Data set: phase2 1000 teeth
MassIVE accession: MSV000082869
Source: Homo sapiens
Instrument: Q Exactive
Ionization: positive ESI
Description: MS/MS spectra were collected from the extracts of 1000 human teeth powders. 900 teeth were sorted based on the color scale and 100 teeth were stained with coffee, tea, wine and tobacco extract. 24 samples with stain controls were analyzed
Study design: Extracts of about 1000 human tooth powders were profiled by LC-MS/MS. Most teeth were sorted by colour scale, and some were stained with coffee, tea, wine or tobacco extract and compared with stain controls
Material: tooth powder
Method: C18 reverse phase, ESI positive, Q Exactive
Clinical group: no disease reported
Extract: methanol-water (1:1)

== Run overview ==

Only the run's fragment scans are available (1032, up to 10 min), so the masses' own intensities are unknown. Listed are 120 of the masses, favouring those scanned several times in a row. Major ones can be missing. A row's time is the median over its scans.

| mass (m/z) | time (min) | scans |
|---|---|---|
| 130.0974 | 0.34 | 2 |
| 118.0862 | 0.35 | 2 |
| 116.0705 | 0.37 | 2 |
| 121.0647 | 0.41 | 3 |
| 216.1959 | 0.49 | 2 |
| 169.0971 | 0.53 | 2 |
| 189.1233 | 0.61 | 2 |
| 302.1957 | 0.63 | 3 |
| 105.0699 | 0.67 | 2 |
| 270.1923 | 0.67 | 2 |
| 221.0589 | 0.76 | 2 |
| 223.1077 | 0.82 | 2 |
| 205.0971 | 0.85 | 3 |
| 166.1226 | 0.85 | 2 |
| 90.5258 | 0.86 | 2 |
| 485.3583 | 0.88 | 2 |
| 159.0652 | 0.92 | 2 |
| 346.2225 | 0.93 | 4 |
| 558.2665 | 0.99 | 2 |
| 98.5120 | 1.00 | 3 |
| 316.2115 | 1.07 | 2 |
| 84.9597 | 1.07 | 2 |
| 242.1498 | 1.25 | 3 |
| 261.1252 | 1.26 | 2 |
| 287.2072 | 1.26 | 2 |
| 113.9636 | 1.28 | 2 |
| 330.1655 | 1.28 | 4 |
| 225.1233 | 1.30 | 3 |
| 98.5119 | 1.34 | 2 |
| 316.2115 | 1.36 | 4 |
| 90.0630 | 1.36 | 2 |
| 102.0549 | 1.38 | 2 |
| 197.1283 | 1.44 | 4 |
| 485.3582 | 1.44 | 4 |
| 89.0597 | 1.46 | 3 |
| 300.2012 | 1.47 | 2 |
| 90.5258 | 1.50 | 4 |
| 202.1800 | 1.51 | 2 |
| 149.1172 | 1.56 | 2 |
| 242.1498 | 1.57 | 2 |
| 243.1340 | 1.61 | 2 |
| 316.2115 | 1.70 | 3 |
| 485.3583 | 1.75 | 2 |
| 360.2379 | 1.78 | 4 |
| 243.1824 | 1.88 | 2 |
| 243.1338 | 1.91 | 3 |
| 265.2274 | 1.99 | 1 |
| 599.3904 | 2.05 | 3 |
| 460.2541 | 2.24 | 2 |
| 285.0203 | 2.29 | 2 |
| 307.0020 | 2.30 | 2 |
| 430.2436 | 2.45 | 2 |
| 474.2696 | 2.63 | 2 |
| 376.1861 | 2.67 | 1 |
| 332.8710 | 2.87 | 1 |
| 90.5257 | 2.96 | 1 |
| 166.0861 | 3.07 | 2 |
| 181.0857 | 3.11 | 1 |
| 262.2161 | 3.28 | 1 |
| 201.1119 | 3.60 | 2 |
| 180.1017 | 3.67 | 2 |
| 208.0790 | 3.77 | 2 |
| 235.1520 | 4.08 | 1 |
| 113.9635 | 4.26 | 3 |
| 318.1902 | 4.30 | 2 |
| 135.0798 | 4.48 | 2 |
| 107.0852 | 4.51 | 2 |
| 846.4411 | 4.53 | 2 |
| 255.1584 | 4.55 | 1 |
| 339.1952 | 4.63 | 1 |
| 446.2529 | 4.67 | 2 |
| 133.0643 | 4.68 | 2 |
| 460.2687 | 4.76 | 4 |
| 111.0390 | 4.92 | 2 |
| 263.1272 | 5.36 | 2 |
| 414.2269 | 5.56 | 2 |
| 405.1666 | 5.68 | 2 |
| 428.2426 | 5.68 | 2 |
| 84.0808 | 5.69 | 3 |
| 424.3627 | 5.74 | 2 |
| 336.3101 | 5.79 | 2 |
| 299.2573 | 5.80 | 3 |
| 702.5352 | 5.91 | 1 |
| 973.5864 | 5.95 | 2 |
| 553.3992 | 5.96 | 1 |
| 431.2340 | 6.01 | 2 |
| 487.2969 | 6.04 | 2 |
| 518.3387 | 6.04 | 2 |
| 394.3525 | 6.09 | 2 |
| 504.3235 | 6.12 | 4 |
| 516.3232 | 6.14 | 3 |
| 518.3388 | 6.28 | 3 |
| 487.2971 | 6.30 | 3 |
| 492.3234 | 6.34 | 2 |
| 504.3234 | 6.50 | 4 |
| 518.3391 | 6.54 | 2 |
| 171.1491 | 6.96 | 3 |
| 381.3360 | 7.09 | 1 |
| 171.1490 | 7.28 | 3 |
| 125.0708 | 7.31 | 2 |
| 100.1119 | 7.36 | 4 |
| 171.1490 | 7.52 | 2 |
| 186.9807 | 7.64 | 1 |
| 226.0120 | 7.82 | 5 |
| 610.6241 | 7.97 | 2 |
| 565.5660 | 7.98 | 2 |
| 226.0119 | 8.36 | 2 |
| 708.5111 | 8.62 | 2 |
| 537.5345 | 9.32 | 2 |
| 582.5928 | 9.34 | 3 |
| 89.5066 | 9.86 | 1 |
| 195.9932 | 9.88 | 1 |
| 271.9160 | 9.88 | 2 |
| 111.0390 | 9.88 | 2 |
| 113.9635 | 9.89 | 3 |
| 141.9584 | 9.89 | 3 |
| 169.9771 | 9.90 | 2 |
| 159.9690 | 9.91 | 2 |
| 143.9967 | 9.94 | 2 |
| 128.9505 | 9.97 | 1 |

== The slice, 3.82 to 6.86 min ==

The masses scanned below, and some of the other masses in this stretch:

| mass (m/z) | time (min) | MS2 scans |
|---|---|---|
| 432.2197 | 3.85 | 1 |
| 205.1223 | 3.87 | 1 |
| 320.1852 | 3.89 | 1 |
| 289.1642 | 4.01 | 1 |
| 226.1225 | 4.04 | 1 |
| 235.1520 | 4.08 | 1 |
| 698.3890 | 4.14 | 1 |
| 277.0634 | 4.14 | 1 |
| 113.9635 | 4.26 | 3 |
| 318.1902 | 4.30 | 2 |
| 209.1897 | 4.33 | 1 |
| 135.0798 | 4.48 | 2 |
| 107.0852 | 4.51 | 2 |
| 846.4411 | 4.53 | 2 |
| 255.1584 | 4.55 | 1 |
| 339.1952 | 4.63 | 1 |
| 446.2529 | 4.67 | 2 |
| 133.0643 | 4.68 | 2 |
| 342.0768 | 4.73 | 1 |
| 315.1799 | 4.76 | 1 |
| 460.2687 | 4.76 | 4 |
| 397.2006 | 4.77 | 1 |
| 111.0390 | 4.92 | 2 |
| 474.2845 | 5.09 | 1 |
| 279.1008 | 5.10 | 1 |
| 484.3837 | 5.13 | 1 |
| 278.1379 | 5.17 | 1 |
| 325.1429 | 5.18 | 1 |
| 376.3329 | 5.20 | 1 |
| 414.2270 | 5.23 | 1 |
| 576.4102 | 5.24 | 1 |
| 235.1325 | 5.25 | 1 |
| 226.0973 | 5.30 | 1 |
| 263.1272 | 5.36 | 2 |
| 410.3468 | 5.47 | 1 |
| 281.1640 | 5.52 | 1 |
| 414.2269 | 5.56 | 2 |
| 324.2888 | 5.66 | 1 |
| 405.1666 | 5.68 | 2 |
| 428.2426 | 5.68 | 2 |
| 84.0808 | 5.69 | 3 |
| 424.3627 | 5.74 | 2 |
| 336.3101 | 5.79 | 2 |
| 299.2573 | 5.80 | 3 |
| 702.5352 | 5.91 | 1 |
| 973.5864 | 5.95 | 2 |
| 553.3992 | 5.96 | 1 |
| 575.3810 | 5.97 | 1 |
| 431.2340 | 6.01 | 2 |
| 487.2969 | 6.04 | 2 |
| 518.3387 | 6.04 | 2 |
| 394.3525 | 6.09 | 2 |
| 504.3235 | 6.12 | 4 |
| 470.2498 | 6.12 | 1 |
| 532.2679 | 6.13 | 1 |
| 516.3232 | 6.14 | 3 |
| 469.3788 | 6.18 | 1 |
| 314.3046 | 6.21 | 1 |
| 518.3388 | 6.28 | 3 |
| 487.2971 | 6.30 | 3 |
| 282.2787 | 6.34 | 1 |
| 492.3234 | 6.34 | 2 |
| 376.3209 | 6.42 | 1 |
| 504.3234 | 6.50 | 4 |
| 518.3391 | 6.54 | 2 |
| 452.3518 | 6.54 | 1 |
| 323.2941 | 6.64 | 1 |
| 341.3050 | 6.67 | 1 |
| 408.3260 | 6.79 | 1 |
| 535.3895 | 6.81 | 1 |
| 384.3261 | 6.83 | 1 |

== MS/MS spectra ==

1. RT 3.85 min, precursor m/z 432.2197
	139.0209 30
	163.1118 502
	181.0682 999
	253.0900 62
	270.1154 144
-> C24H34NO4S+; most likely C24H33NO4S as [M+H]+. No structure assigned. Estimated probability 0.87.
Peak assignments:
  163.1118: C11H15O+
  181.0682: C10H13OS+
  253.0900: C13H17O3S+
  270.1154: C13H20NO3S+

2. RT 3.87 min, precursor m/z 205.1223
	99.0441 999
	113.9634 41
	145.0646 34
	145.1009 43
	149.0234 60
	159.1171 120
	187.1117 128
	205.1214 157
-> Composition C13H17O2+; not identified further. Estimated probability 1.00.
Peak assignments:
  99.0441: C5H7O2+
  145.1009: C11H13+ (loss of C2H4O2)
  159.1171: C12H15+ (loss of CH2O2)
  187.1117: C13H15O+ (loss of H2O)
  205.1214: C13H17O2+ (precursor)

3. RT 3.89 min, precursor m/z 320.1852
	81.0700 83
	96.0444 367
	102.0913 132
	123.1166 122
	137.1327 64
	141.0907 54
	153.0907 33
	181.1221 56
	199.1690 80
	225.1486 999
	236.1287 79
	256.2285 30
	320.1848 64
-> Composition C18H26NO4+; not identified further. Estimated probability 0.93.
Peak assignments:
  81.0700: C6H9+
  96.0444: C5H6NO+
  102.0913: C5H12NO+
  123.1166: C9H15+
  137.1327: C10H17+
  141.0907: C8H13O2+
  181.1221: C11H17O2+
  199.1690: C12H23O2+
  225.1486: C13H21O3+ (loss of C5H5NO)
  236.1287: C13H18NO3+ (loss of C5H8O)
  320.1848: C18H26NO4+ (precursor)

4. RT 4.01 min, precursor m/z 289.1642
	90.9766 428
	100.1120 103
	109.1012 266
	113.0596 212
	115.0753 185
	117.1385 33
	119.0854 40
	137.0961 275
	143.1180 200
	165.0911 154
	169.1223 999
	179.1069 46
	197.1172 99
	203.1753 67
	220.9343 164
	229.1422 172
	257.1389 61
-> C14H25O6+; most likely C14H24O6 as [M+H]+. No structure assigned. Estimated probability 0.96.
Peak assignments:
  109.1012: C8H13+
  113.0596: C6H9O2+
  115.0753: C6H11O2+
  137.0961: C9H13O+
  169.1223: C10H17O2+
  179.1069: C11H15O2+
  197.1172: C11H17O3+ (loss of C3H8O3)
  257.1389: C13H21O5+ (loss of CH4O)

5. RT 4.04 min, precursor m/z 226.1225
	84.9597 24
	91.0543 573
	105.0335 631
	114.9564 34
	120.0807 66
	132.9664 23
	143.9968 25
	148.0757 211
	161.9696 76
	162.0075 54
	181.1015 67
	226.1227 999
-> C15H16NO+; most likely C15H15NO as [M+H]+. No structure assigned. Estimated probability 0.99. Likely class: Benzene and substituted derivatives.
Peak assignments:
  91.0543: C7H7+
  105.0335: C7H5O+
  120.0807: C8H10N+
  148.0757: C9H10NO+ (loss of C6H6)
  181.1015: C14H13+ (loss of CH3NO)
  226.1227: C15H16NO+ (precursor)
Chance of each structure for C15H15NO [M+H]+:
  N-benzyl-N-methylbenzamide, CN(Cc1ccccc1)C(=O)c1ccccc1 0.24
  not listed 0.76

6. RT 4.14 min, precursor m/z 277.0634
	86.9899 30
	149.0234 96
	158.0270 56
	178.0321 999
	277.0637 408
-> C13H13N2O3S+; most likely C13H12N2O3S as [M+H]+. No structure assigned. Estimated probability 0.77.
Peak assignments:
  149.0234: C8H5O3+
  158.0270: C6H8NO2S+
  178.0321: C9H8NOS+ (loss of C4H5NO2)
  277.0637: C13H13N2O3S+ (precursor)

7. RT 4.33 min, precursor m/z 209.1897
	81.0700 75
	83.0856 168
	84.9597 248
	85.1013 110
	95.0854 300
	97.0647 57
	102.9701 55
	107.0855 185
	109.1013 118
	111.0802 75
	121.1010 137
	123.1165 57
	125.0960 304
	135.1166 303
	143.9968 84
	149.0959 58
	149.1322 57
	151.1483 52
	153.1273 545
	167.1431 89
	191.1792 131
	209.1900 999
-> Composition C14H25O+; not identified further. Estimated probability 1.00.
Peak assignments:
  81.0700: C6H9+
  83.0856: C6H11+
  85.1013: C6H13+
  95.0854: C7H11+
  97.0647: C6H9O+
  107.0855: C8H11+
  109.1013: C8H13+
  111.0802: C7H11O+ (loss of C7H14)
  121.1010: C9H13+ (loss of C5H12O)
  123.1165: C9H15+ (loss of C5H10O)
  125.0960: C8H13O+ (loss of C6H12)
  135.1166: C10H15+ (loss of C4H10O)
  149.1322: C11H17+ (loss of C3H8O)
  151.1483: C11H19+ (loss of C3H6O)
  153.1273: C10H17O+ (loss of C4H8)
  167.1431: C11H19O+ (loss of C3H6)
  191.1792: C14H23+ (loss of H2O)
  209.1900: C14H25O+ (precursor)

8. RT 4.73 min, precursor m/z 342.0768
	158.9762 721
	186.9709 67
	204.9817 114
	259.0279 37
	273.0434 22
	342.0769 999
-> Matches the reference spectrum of Propiconazole. Formula C15H17Cl2N3O2, ion [M+H]+, structure CCCC1COC(Cn2cncn2)(c2ccc(Cl)cc2Cl)O1. (Benzenoids > Benzene and substituted derivatives).
Peak assignments:
  158.9762: C7H5Cl2+
  186.9709: C8H5Cl2O+
  204.9817: C8H7Cl2O2+
  259.0279: C12H13Cl2O2+ (loss of C3H5N3)
  273.0434: C13H15Cl2O2+ (loss of C2H3N3)
  342.0769: C15H18Cl2N3O2+ (precursor)

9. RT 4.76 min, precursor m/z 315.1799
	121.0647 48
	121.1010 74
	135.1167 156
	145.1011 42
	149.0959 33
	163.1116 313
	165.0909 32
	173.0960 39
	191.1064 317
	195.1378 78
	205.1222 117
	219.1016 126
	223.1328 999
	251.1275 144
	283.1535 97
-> C16H27O6+; most likely C16H26O6 as [M+H]+. No structure assigned. Estimated probability 0.97.
Peak assignments:
  121.0647: C8H9O+
  121.1010: C9H13+
  135.1167: C10H15+
  145.1011: C11H13+
  163.1116: C11H15O+
  195.1378: C12H19O2+
  205.1222: C13H17O2+
  219.1016: C13H15O3+
  223.1328: C13H19O3+ (loss of C3H8O3)
  251.1275: C14H19O4+
  283.1535: C15H23O5+ (loss of CH4O)

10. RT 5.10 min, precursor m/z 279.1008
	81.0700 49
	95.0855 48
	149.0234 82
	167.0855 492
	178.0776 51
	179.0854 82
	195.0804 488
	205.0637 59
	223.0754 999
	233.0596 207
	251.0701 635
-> C18H15O3+; most likely C18H14O3 as [M+H]+. No structure assigned. Estimated probability 0.95.
Peak assignments:
  81.0700: C6H9+
  149.0234: C8H5O3+
  167.0855: C13H11+
  179.0854: C14H11+
  195.0804: C14H11O+ (loss of C4H4O2)
  223.0754: C15H11O2+ (loss of C3H4O)
  233.0596: C16H9O2+ (loss of C2H6O)
  251.0701: C16H11O3+ (loss of C2H4)
Chance of each structure for C18H14O3 [M+H]+:
  2-ethoxy-3-phenylnaphthalene-1,4-dione, CCOC1=C(c2ccccc2)C(=O)c2ccccc2C1=O 0.34
  2-ethoxy-6-phenylnaphthalene-1,4-dione, CCOC1=CC(=O)c2cc(-c3ccccc3)ccc2C1=O 0.12
  2-(4-ethoxyphenyl)naphthalene-1,4-dione, CCOc1ccc(C2=CC(=O)c3ccccc3C2=O)cc1 0.05
  2-ethoxy-5-phenylnaphthalene-1,4-dione, CCOC1=CC(=O)c2c(cccc2-c2ccccc2)C1=O 0.03
  not listed 0.46

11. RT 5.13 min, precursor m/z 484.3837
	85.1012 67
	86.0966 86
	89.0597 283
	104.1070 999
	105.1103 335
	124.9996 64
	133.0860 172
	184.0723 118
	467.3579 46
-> Composition C24H54NO8+; not identified further. Estimated probability 0.96. Likely class: Organooxygen compounds.
Peak assignments:
  85.1012: C6H13+
  89.0597: C4H9O2+
  133.0860: C6H13O3+
  467.3579: C24H51O8+ (loss of NH3)

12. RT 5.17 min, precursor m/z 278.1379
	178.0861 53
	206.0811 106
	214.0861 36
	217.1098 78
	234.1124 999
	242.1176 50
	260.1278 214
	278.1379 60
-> C15H20NO4+; most likely C15H19NO4 as [M+H]+. No structure assigned. Estimated probability 0.84.
Peak assignments:
  178.0861: C10H12NO2+
  206.0811: C11H12NO3+ (loss of C4H8O)
  234.1124: C13H16NO3+ (loss of C2H4O)
  242.1176: C15H16NO2+ (loss of 2 H2O)
  260.1278: C15H18NO3+ (loss of H2O)
  278.1379: C15H20NO4+ (precursor)

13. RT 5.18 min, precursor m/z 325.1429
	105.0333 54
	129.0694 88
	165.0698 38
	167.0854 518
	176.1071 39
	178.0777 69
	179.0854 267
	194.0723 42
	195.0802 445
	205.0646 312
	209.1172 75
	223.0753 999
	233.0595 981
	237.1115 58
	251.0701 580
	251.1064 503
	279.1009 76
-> C20H21O4+; most likely C20H20O4 as [M+H]+. No structure assigned. Estimated probability 0.97.
Peak assignments:
  105.0333: C7H5O+
  129.0694: C10H9+
  167.0854: C13H11+
  179.0854: C14H11+
  195.0802: C14H11O+
  205.0646: C15H9O+
  209.1172: C12H17O3+
  223.0753: C15H11O2+
  237.1115: C13H17O4+ (loss of C7H4)
  251.0701: C16H11O3+ (loss of C4H10O)
  251.1064: C17H15O2+ (loss of C3H6O2)
  279.1009: C18H15O3+ (loss of C2H6O)
Chance of each structure for C20H20O4 [M+H]+:
  diethyl (E)-2,3-diphenylbut-2-enedioate, CCOC(=O)C(=C(C(=O)OCC)c1ccccc1)c1ccccc1 0.34
  not listed 0.66

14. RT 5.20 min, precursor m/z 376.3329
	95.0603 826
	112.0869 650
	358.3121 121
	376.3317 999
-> C23H42N3O+; most likely C23H41N3O as [M+H]+. No structure assigned. Estimated probability 0.98. Likely class: Fatty Acyls.
Peak assignments:
  95.0603: C5H7N2+
  112.0869: C5H10N3+
  376.3317: C23H42N3O+ (precursor)

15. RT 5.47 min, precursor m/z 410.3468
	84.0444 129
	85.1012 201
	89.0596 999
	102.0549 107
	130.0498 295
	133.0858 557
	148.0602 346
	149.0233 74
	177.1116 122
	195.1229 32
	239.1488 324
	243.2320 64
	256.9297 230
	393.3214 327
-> Composition C21H48NO6+; not identified further. Estimated probability 0.99. Likely class: Organooxygen compounds.
Peak assignments:
  85.1012: C6H13+
  239.1488: C10H23O6+
  393.3214: C21H45O6+ (loss of NH3)

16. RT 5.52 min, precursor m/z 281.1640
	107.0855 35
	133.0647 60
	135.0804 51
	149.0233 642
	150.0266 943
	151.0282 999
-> Tentative composition C16H23O4+. The selected precursor is its M+2 isotope peak.

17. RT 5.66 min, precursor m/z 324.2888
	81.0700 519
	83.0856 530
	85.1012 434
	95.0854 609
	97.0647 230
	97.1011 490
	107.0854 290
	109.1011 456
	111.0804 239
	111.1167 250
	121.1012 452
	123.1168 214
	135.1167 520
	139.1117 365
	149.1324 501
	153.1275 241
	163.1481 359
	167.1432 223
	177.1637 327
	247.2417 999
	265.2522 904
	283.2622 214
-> Level 3: related to FA 18:1 amide, with +C2H2O (+42.0106 Da). Ion C20H38NO2+, neutral C20H37NO2. The formula is firmer than the structure.
Peak assignments:
  81.0700: C6H9+
  83.0856: C6H11+
  85.1012: C6H13+
  95.0854: C7H11+
  97.0647: C6H9O+
  97.1011: C7H13+
  107.0854: C8H11+
  109.1011: C8H13+
  111.0804: C7H11O+
  111.1167: C8H15+
  121.1012: C9H13+
  123.1168: C9H15+
  135.1167: C10H15+
  139.1117: C9H15O+
  149.1324: C11H17+
  153.1275: C10H17O+
  163.1481: C12H19+
  167.1432: C11H19O+
  177.1637: C13H21+
  247.2417: C18H31+ (loss of C2H7NO2)
  265.2522: C18H33O+ (loss of C2H5NO)

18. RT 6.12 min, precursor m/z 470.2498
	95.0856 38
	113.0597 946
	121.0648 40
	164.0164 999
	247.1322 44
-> Tentative composition C25H37NNaO6+. This ion alone may not settle the call. Estimated probability 0.70.
Peak assignments:
  113.0597: C6H9O2+
  121.0648: C8H9O+
  164.0164: C2H7NNaO6+
  247.1322: C15H19O3+

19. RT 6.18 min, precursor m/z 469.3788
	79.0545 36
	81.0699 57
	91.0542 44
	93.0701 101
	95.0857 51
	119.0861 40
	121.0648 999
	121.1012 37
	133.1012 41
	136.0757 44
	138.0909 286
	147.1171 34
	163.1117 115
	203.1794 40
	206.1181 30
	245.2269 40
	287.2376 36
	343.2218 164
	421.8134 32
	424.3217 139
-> C30H49N2O2+; most likely C30H45NO2 as [M+NH4]+. No structure assigned. Estimated probability 0.81. Likely class: Phenols.
Peak assignments:
  81.0699: C6H9+
  91.0542: C7H7+
  93.0701: C7H9+
  95.0857: C7H11+
  119.0861: C9H11+
  121.0648: C8H9O+
  133.1012: C10H13+
  136.0757: C8H10NO+
  138.0909: C8H12NO+
  163.1117: C11H15O+
  203.1794: C15H23+
  424.3217: C28H42NO2+ (loss of C2H7N)

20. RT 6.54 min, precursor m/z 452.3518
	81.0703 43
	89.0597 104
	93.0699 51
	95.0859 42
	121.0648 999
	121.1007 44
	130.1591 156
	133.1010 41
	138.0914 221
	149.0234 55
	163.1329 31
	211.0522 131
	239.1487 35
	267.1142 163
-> C30H46NO2+; most likely C30H45NO2 as [M+H]+. No structure assigned. Estimated probability 0.92. Likely class: Phenols.
Peak assignments:
  81.0703: C6H9+
  93.0699: C7H9+
  95.0859: C7H11+
  121.0648: C8H9O+
  121.1007: C9H13+
  130.1591: C8H20N+
  133.1010: C10H13+
  138.0914: C8H12NO+

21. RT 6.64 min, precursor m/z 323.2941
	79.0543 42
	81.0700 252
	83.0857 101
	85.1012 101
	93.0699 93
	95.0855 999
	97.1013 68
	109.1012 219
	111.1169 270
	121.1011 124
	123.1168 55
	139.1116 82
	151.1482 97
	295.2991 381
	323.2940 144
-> Composition C21H39O2+; not identified further. Estimated probability 1.00.
Peak assignments:
  79.0543: C6H7+
  81.0700: C6H9+
  83.0857: C6H11+
  85.1012: C6H13+
  93.0699: C7H9+
  95.0855: C7H11+
  97.1013: C7H13+
  109.1012: C8H13+
  111.1169: C8H15+
  121.1011: C9H13+
  123.1168: C9H15+
  139.1116: C9H15O+
  151.1482: C11H19+
  295.2991: C20H39O+ (loss of CO)
  323.2940: C21H39O2+ (precursor)

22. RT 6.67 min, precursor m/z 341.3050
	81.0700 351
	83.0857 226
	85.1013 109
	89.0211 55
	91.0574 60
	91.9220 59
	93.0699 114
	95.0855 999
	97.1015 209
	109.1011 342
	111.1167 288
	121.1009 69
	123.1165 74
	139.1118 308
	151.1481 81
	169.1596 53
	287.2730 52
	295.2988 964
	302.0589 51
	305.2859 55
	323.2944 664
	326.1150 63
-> Composition C21H41O3+; not identified further. Estimated probability 1.00.
Peak assignments:
  81.0700: C6H9+
  83.0857: C6H11+
  85.1013: C6H13+
  93.0699: C7H9+
  95.0855: C7H11+
  97.1015: C7H13+
  109.1011: C8H13+
  111.1167: C8H15+
  121.1009: C9H13+
  123.1165: C9H15+
  139.1118: C9H15O+
  151.1481: C11H19+
  287.2730: C21H35+ (loss of 3 H2O)
  295.2988: C20H39O+ (loss of CH2O2)
  323.2944: C21H39O2+ (loss of H2O)

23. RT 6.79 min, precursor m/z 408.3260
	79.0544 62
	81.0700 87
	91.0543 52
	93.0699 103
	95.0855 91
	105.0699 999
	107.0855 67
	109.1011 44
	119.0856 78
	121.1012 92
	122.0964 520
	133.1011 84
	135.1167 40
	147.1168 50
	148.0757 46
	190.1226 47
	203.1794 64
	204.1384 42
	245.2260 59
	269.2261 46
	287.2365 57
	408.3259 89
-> C28H42NO+; most likely C28H41NO as [M+H]+. No structure assigned. Estimated probability 0.96. Likely class: Fatty Acyls.
Peak assignments:
  79.0544: C6H7+
  81.0700: C6H9+
  91.0543: C7H7+
  93.0699: C7H9+
  95.0855: C7H11+
  105.0699: C8H9+
  107.0855: C8H11+
  109.1011: C8H13+
  119.0856: C9H11+
  121.1012: C9H13+
  122.0964: C8H12N+
  133.1011: C10H13+
  135.1167: C10H15+
  147.1168: C11H15+
  148.0757: C9H10NO+
  190.1226: C12H16NO+
  203.1794: C15H23+
  204.1384: C13H18NO+
  245.2260: C18H29+
  269.2261: C20H29+
  287.2365: C20H31O+
  408.3259: C28H42NO+ (precursor)

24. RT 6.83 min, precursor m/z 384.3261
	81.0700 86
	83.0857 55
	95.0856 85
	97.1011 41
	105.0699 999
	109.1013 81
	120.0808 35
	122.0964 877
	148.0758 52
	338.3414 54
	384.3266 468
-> C26H42NO+; most likely C26H41NO as [M+H]+. No structure assigned. Estimated probability 0.74. Likely class: Fatty Acyls.
Peak assignments:
  81.0700: C6H9+
  83.0857: C6H11+
  95.0856: C7H11+
  97.1011: C7H13+
  105.0699: C8H9+
  109.1013: C8H13+
  122.0964: C8H12N+
  148.0758: C9H10NO+
  384.3266: C26H42NO+ (precursor)

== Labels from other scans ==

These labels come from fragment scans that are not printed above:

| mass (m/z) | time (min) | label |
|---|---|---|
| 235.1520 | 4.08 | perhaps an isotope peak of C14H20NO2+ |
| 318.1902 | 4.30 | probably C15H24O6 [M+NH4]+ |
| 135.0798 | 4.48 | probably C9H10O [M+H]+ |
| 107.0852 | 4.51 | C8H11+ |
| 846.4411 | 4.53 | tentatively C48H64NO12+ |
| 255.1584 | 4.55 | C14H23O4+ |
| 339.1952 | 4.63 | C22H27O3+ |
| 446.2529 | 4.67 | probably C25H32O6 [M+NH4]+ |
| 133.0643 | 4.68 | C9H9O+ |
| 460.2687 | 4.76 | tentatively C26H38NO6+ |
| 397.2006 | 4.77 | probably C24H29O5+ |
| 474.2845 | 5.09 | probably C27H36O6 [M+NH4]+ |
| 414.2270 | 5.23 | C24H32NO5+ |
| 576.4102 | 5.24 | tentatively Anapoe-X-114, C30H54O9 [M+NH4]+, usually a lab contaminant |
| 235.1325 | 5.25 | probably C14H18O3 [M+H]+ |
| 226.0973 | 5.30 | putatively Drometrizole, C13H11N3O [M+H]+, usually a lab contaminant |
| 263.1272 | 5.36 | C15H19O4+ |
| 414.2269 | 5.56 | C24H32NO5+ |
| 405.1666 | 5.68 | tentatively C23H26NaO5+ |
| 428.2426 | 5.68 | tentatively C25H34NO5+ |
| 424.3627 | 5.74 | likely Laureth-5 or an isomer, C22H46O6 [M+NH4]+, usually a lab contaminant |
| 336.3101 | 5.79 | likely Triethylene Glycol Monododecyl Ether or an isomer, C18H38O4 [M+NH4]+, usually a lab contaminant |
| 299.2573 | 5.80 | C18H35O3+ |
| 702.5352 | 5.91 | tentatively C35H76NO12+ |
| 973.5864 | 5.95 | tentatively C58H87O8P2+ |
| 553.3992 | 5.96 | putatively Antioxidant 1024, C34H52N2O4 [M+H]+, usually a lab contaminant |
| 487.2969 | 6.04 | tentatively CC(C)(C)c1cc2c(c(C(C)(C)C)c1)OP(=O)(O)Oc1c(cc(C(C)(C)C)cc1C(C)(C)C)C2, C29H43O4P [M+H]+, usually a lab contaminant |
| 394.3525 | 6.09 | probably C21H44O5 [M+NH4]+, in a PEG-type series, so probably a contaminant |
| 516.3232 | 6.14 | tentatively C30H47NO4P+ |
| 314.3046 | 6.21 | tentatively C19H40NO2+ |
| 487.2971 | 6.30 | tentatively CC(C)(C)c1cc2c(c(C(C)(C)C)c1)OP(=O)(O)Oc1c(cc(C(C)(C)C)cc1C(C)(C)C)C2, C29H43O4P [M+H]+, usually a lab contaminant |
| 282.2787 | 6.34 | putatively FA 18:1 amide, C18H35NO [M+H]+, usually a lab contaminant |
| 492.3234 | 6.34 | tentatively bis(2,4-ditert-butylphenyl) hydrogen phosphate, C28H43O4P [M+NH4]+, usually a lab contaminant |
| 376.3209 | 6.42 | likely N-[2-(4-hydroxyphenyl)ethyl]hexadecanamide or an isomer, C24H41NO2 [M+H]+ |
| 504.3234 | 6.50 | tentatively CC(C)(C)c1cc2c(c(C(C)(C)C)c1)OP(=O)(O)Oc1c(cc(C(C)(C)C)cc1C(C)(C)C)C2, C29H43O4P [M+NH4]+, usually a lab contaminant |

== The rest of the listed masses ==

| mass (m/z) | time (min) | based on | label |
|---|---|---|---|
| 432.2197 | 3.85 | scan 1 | probably C24H33NO4S [M+H]+ |
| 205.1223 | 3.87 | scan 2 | C13H17O2+ |
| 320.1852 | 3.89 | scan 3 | C18H26NO4+ |
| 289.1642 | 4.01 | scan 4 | probably C14H24O6 [M+H]+ |
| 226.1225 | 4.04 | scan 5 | probably C15H15NO [M+H]+ |
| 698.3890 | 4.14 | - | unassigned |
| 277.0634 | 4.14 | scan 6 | probably C13H12N2O3S [M+H]+ |
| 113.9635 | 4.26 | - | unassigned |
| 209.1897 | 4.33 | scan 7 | C14H25O+ |
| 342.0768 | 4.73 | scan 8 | putatively Propiconazole, C15H17Cl2N3O2 [M+H]+ |
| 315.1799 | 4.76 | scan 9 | probably C16H26O6 [M+H]+ |
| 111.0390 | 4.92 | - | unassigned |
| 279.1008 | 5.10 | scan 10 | probably C18H14O3 [M+H]+ |
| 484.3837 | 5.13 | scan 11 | C24H54NO8+ |
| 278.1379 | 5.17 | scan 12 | probably C15H19NO4 [M+H]+ |
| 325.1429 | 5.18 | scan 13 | probably C20H20O4 [M+H]+ |
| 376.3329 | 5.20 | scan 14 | probably C23H41N3O [M+H]+ |
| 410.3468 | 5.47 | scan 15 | C21H48NO6+ |
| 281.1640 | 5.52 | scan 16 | perhaps an isotope peak of C16H23O4+ |
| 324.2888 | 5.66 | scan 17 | C20H38NO2+ |
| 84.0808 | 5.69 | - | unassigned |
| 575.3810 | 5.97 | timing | probably [M+Na]+ of the molecule that gives 553.3992 (putatively Antioxidant 1024), usually a lab contaminant |
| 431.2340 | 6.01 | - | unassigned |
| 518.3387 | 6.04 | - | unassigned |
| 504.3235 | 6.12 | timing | probably [M+NH4]+ of the molecule that gives 487.2969 (C29H43O4P), usually a lab contaminant |
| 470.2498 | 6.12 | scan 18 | tentatively C25H37NNaO6+ |
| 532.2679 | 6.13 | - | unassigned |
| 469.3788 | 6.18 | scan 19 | probably C30H45NO2 [M+NH4]+ |
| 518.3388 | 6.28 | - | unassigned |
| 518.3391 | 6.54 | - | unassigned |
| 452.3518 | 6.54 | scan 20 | probably C30H45NO2 [M+H]+ |
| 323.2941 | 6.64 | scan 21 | C21H39O2+ |
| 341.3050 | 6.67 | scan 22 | C21H41O3+ |
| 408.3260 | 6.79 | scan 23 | probably C28H41NO [M+H]+ |
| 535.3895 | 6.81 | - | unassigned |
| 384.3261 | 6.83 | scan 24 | probably C26H41NO [M+H]+ |

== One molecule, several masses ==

- At 5.96 min, 2 masses probably come from one molecule, putatively Antioxidant 1024 (C34H52N2O4), usually a lab contaminant: 553.3992 [M+H]+ and 575.3810 [M+Na]+.
- At 6.04 min, 2 masses probably come from one molecule, tentatively CC(C)(C)c1cc2c(c(C(C)(C)C)c1)OP(=O)(O)Oc1c(cc(C(C)(C)C)cc1C(C)(C)C)C2 (C29H43O4P), usually a lab contaminant: 487.2969 [M+H]+ and 504.3235 [M+NH4]+.